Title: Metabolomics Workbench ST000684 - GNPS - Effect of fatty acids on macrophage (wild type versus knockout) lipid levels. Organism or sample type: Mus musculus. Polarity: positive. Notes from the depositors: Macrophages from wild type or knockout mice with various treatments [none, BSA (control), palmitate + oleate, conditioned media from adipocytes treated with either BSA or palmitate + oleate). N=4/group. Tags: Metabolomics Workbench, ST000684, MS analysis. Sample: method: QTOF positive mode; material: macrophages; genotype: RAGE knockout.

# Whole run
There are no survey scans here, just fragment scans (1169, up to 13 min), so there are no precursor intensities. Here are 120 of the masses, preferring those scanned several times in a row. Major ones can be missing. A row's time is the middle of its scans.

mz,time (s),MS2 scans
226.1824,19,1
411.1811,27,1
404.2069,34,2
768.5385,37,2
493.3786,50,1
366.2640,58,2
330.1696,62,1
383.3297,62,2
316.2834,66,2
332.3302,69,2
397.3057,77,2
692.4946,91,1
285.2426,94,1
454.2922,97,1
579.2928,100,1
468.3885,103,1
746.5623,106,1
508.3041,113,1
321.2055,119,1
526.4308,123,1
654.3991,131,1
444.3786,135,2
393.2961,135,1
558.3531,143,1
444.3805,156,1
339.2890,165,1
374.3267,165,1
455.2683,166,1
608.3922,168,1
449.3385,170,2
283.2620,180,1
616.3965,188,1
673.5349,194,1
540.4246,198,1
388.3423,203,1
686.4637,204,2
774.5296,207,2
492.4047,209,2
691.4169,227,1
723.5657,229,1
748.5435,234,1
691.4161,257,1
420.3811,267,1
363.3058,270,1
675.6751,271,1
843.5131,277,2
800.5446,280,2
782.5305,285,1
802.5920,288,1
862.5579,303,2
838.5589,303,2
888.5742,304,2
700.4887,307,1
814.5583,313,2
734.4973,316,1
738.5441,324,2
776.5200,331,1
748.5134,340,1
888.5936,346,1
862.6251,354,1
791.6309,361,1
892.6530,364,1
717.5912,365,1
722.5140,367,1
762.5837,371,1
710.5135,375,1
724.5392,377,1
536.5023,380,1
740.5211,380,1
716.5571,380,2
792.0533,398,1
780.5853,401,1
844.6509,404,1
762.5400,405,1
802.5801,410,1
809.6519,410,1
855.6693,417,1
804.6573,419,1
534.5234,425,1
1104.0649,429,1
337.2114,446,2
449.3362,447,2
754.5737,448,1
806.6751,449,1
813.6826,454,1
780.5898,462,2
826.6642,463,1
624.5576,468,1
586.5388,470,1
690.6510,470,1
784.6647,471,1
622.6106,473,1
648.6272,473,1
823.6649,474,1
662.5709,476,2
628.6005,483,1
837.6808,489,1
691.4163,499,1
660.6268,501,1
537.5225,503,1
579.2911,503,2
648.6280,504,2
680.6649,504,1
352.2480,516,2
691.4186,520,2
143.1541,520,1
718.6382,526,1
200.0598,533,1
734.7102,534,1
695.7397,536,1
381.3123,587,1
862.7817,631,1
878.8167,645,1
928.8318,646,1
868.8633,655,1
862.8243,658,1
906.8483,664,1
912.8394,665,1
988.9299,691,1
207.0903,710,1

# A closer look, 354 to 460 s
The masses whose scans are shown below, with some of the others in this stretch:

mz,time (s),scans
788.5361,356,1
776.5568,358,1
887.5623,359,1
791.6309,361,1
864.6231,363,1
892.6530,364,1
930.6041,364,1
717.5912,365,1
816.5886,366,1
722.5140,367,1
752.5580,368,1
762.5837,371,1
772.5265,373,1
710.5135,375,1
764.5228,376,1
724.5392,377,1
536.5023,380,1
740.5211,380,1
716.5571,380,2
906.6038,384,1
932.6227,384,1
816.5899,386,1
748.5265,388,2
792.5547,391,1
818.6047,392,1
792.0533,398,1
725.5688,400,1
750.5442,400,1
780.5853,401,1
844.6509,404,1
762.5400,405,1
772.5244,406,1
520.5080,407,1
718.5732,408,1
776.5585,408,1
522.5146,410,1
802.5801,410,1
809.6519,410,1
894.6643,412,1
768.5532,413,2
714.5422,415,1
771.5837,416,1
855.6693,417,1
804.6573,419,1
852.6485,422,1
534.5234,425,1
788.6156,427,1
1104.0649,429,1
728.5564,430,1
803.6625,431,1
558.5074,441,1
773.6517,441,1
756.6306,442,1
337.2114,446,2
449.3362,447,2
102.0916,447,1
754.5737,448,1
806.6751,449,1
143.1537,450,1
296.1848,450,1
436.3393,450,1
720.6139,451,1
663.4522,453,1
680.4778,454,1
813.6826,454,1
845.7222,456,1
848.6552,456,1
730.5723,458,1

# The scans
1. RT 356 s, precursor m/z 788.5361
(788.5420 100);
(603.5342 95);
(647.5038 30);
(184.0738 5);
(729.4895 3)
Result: Ion C42H79NO10P+, likely [M+H]+ of C42H78NO10P; structure open. Estimated probability 0.98. Likely class: Glycerophospholipids.
Peaks: 184.0738 C5H15NO4P+; 603.5342 C39H71O4+; 788.5420 precursor

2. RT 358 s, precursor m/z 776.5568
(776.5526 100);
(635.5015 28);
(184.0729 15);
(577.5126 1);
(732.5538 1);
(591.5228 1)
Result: Tentative composition C45H79NO7P+. Estimated probability 0.61.
Peaks: 184.0729 C5H15NO4P+; 776.5526 precursor

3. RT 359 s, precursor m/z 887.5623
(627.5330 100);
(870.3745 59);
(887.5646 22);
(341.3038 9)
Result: Ion C47H84O13P+, likely [M+H]+ of C47H83O13P; structure open. Estimated probability 0.94.
Peaks: 341.3038 C21H41O3+; 627.5330 C41H71O4+; 887.5646 precursor

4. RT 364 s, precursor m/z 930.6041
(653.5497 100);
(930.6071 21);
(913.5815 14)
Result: Ion C49H89NO13P+, likely [M+NH4]+ of C49H85O13P; structure open. Estimated probability 1.00.
Peaks: 913.5815 C49H86O13P+; 930.6071 precursor

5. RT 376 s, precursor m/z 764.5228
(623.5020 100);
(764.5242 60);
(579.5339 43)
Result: Composition C43H75NO8P+; not identified further. This scan alone may not settle the call. Estimated probability 0.91.
Peaks: 579.5339 C37H71O4+; 623.5020 C41H67O4+; 764.5242 precursor

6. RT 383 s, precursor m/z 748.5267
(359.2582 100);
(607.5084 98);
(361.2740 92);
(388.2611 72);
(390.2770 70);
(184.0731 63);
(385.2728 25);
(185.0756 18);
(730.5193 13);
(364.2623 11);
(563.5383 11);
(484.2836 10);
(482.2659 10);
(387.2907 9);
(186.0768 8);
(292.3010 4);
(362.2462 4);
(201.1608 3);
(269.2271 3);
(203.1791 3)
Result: Composition C43H75NO7P+; not identified further. Estimated probability 0.99.
Peaks: 184.0731 C5H15NO4P+; 292.3010 C20H38N+; 359.2582 C23H35O3+; 361.2740 C23H37O3+; 482.2659 C25H41NO6P+; 484.2836 C25H43NO6P+; 563.5383 C37H71O3+; 607.5084 C41H67O3+; 730.5193 C43H73NO6P+

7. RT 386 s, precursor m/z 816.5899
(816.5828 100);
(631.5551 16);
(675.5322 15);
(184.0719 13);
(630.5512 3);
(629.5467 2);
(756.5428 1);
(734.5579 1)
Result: [M+H]+ of PC O-40:8, C48H82NO7P (rule-based lipid annotation).
Peaks: 184.0719 C5H15NO4P+; 629.5467 C41H73O4+; 816.5828 precursor

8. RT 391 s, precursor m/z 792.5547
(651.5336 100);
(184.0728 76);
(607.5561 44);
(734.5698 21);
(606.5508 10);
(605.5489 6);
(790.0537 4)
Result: Tentative composition C45H79NO8P+. This ion alone may not settle the call. Estimated probability 0.57.
Peaks: 184.0728 C5H15NO4P+; 605.5489 C39H73O4+; 651.5336 C43H71O4+

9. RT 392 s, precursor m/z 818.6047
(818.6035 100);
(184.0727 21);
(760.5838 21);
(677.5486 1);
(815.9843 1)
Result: [M+H]+ of PC O-40:7, C48H84NO7P (rule-based lipid annotation).
Peaks: 184.0727 C5H15NO4P+; 818.6035 precursor

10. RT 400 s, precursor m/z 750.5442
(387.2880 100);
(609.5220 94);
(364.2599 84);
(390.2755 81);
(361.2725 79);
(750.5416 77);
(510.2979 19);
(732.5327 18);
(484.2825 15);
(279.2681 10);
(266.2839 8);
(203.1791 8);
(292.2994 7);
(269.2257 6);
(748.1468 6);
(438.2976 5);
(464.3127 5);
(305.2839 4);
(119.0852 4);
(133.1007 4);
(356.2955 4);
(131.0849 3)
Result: Ion C43H77NO7P+, likely [M+H]+ of C43H76NO7P; structure open. Estimated probability 0.97.
Peaks: 203.1791 C15H23+; 266.2839 C18H36N+; 269.2257 C20H29+; 279.2681 C19H35O+; 292.2994 C20H38N+; 305.2839 C21H37O+; 361.2725 C23H37O3+; 364.2599 C18H39NO4P+; 387.2880 C25H39O3+; 390.2755 C20H41NO4P+; 438.2976 C21H45NO6P+; 464.3127 C23H47NO6P+; 484.2825 C25H43NO6P+; 510.2979 C27H45NO6P+; 609.5220 C41H69O3+; 732.5327 C43H75NO6P+; 750.5416 precursor

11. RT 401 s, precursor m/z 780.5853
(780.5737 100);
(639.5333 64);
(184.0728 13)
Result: Tentative composition C43H84NNaO7P+. This ion alone may not settle the call. Estimated probability 0.60.

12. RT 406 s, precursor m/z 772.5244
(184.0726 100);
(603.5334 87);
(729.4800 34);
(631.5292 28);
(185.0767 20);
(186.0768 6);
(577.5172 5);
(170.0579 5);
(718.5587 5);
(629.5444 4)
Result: Tentative composition C43H76NNaO7P+. This scan alone may not settle the call. Estimated probability 0.75.
Peaks: 729.4800 C41H71NaO7P+

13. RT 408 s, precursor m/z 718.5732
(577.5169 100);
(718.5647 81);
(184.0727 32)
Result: Formula candidates: C40H81NO7P+ 0.82. Top candidate: [M+H]+ of C40H80NO7P. If C40H81NO7P+: fragments: 577.5169 C37H69O4+, 184.0727 C5H15NO4P+.

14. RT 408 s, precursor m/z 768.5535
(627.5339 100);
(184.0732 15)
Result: Composition C43H79NO8P+; not identified further. Estimated probability 0.99.
Peaks: 184.0732 C5H15NO4P+; 627.5339 C41H71O4+

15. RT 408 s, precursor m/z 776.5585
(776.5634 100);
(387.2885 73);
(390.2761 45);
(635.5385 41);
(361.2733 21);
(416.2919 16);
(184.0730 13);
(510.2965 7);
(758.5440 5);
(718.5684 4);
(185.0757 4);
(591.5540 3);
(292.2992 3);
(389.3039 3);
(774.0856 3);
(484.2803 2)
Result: Precursor ion composition C45H79NO7P+; no structure assigned.
Peaks: 184.0730 C5H15NO4P+; 361.2733 C23H37O3+; 387.2885 C25H39O3+; 510.2965 C27H45NO6P+; 635.5385 C43H71O3+; 758.5440 C45H77NO6P+; 776.5634 precursor

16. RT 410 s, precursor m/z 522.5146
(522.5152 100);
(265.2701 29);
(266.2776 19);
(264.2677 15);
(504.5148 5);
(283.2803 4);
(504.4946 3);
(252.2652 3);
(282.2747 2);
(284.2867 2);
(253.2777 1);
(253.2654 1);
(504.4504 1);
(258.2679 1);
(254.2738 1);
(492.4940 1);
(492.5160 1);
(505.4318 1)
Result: Composition C34H66NO2+; not identified further. The selected precursor is its M+2 isotope peak.

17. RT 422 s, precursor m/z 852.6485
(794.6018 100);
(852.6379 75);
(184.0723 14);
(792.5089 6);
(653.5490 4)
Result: Ion C49H91NO8P+, likely [M+H]+ of C49H90NO8P; structure open. Estimated probability 0.83.
Peaks: 184.0723 C5H15NO4P+; 794.6018 C46H85NO7P+; 852.6379 precursor

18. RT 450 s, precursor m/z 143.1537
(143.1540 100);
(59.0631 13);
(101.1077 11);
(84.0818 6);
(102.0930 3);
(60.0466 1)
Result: Ion C8H19N2+, likely [M+H]+ of C8H18N2; structure open.

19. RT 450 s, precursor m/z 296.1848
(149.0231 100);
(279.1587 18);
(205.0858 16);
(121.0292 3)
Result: [M+NH4]+ of C16H22O4; probably Dibutyl phthalate, CCCCOC(=O)c1ccccc1C(=O)OCCCC or a near isomer. Estimated probability 0.90. Likely class: Benzene and substituted derivatives.
Chance of each structure for C16H22O4 [M+NH4]+: Dibutyl phthalate, CCCCOC(=O)c1ccccc1C(=O)OCCCC: 45%; Diisobutyl phthalate, CC(C)COC(=O)c1ccccc1C(=O)OCC(C)C: 3%; other: 52%
Peaks: 149.0231 C8H5O3+; 279.1587 C16H23O4+

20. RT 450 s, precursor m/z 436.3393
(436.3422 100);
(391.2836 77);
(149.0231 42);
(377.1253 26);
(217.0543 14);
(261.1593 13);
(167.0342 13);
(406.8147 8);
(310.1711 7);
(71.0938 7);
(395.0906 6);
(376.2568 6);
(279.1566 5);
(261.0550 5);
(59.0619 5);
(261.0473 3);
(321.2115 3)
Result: Ion C26H46NO4+, likely [M+NH4]+ of C26H42O4; structure open. This scan alone may not settle the call. Estimated probability 0.87.
Peaks: 149.0231 C8H5O3+; 167.0342 C8H7O4+; 391.2836 C24H39O4+; 436.3422 precursor

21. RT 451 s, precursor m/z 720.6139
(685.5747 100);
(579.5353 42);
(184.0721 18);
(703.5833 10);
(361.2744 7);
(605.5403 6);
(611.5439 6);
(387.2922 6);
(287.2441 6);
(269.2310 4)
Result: Tentative composition C44H82NO6+. This ion alone may not settle the call. Estimated probability 0.51.
Peaks: 361.2744 C23H37O3+; 579.5353 C37H71O4+; 685.5747 C44H77O5+; 703.5833 C44H79O6+

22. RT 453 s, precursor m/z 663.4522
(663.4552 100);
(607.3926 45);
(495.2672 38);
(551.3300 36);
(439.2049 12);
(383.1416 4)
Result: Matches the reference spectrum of Tris(2,4-di-tert-butylphenyl)phosphate. Formula C42H63O4P, ion [M+H]+, structure CC(C)(C)c1ccc(OP(=O)(Oc2ccc(C(C)(C)C)cc2C(C)(C)C)Oc2ccc(C(C)(C)C)cc2C(C)(C)C)c(C(C)(C)C)c1.
Peaks: 383.1416 C22H24O4P+; 439.2049 C26H32O4P+; 495.2672 C30H40O4P+; 551.3300 C34H48O4P+; 607.3926 C38H56O4P+; 663.4552 precursor

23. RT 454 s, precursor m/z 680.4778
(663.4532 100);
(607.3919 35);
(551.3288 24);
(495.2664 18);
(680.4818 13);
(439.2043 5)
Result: Elutes with scan 22, and the two masses fit one molecule, C42H63O4P, as [M+H]+ there and [M+NH4]+ here. Tentatively Tris(2,4-di-tert-butylphenyl)phosphate, CC(C)(C)c1ccc(OP(=O)(Oc2ccc(C(C)(C)C)cc2C(C)(C)C)Oc2ccc(C(C)(C)C)cc2C(C)(C)C)c(C(C)(C)C)c1 (C42H63O4P, [M+NH4]+). Estimated probability 0.50.
Chance of each structure for C42H63O4P [M+NH4]+: Tris(2,4-di-tert-butylphenyl)phosphate, CC(C)(C)c1ccc(OP(=O)(Oc2ccc(C(C)(C)C)cc2C(C)(C)C)Oc2ccc(C(C)(C)C)cc2C(C)(C)C)c(C(C)(C)C)c1: 50%; tris(3,5-ditert-butylphenyl) phosphate, CC(C)(C)c1cc(OP(=O)(Oc2cc(C(C)(C)C)cc(C(C)(C)C)c2)Oc2cc(C(C)(C)C)cc(C(C)(C)C)c2)cc(C(C)(C)C)c1: 4%; other: 46%
Peaks: 439.2043 C26H32O4P+; 495.2664 C30H40O4P+; 551.3288 C34H48O4P+; 607.3919 C38H56O4P+; 663.4532 C42H64O4P+; 680.4818 precursor

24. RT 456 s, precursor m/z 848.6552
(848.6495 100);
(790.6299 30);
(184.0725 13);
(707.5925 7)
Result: Tentative composition C50H91NO7P+. This scan alone may not settle the call.

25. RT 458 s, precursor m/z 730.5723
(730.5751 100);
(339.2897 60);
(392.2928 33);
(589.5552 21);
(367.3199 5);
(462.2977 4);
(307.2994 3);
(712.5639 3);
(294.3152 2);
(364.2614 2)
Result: Tentatively the lipid PE O-36:2 (C41H80NO7P, [M+H]+). Estimated probability 0.55.
Peaks: 307.2994 C21H39O+; 339.2897 C21H39O3+; 367.3199 C23H43O3+; 462.2977 C23H45NO6P+; 589.5552 C39H73O3+; 712.5639 C41H79NO6P+; 730.5751 precursor

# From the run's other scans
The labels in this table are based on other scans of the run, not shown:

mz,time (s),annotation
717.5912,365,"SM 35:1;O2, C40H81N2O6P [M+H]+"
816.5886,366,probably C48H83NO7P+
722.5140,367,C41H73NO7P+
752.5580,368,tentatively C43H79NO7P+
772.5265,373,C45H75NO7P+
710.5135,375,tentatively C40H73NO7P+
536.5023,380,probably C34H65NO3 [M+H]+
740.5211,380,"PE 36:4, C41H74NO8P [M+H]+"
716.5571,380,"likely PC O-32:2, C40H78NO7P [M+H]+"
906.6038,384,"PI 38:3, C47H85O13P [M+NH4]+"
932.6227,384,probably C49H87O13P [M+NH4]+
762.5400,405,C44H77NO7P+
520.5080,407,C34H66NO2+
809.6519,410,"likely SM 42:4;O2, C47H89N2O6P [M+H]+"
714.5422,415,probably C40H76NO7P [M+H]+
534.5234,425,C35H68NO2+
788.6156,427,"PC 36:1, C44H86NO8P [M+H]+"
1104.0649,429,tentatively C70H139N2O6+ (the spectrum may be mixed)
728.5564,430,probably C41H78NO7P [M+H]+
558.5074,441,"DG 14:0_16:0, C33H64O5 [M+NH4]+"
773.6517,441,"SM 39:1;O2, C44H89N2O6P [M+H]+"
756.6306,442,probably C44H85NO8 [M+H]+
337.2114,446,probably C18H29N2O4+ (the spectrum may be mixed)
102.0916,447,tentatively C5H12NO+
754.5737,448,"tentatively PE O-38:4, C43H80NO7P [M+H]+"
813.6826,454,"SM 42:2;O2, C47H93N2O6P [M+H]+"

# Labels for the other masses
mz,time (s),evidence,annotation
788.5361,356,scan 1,probably C42H78NO10P [M+H]+
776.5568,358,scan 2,tentatively C45H79NO7P+
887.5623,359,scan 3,probably C47H83O13P [M+H]+
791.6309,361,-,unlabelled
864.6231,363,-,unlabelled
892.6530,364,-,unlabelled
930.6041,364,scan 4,probably C49H85O13P [M+NH4]+
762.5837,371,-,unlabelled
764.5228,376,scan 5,probably C43H75NO8P+
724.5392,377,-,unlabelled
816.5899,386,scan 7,"PC O-40:8, C48H82NO7P [M+H]+"
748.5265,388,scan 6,C43H75NO7P+
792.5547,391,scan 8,tentatively C45H79NO8P+
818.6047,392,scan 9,"PC O-40:7, C48H84NO7P [M+H]+"
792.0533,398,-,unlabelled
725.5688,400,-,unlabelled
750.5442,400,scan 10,probably C43H76NO7P [M+H]+
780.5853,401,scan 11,tentatively C43H84NNaO7P+
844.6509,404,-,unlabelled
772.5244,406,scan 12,tentatively C43H76NNaO7P+
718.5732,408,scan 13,unlabelled
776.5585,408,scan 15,C45H79NO7P+
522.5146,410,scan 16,perhaps an isotope peak of C34H66NO2+
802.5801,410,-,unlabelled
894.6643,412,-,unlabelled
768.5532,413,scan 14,C43H79NO8P+
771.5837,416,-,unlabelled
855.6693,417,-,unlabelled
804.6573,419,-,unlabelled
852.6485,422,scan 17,probably C49H90NO8P [M+H]+
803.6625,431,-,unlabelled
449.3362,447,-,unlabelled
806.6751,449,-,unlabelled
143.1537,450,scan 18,probably C8H18N2 [M+H]+
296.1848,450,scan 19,"likely Dibutyl phthalate or an isomer, C16H22O4 [M+NH4]+, usually a lab contaminant"
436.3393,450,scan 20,probably C26H42O4 [M+NH4]+
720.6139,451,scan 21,tentatively C44H82NO6+
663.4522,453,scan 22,"putatively Tris(2,4-di-tert-butylphenyl)phosphate, C42H63O4P [M+H]+, usually a lab contaminant"
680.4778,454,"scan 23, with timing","probably [M+NH4]+ of the molecule that gives 663.4522 (putatively Tris(2,4-di-tert-butylphenyl)phosphate), usually a lab contaminant"
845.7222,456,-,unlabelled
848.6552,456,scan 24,tentatively C50H91NO7P+
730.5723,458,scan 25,"tentatively PE O-36:2, C41H80NO7P [M+H]+"

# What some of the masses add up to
- At 453 s, 2 masses probably come from one molecule, putatively Tris(2,4-di-tert-butylphenyl)phosphate (C42H63O4P), usually a lab contaminant: 663.4522 [M+H]+ and 680.4778 [M+NH4]+.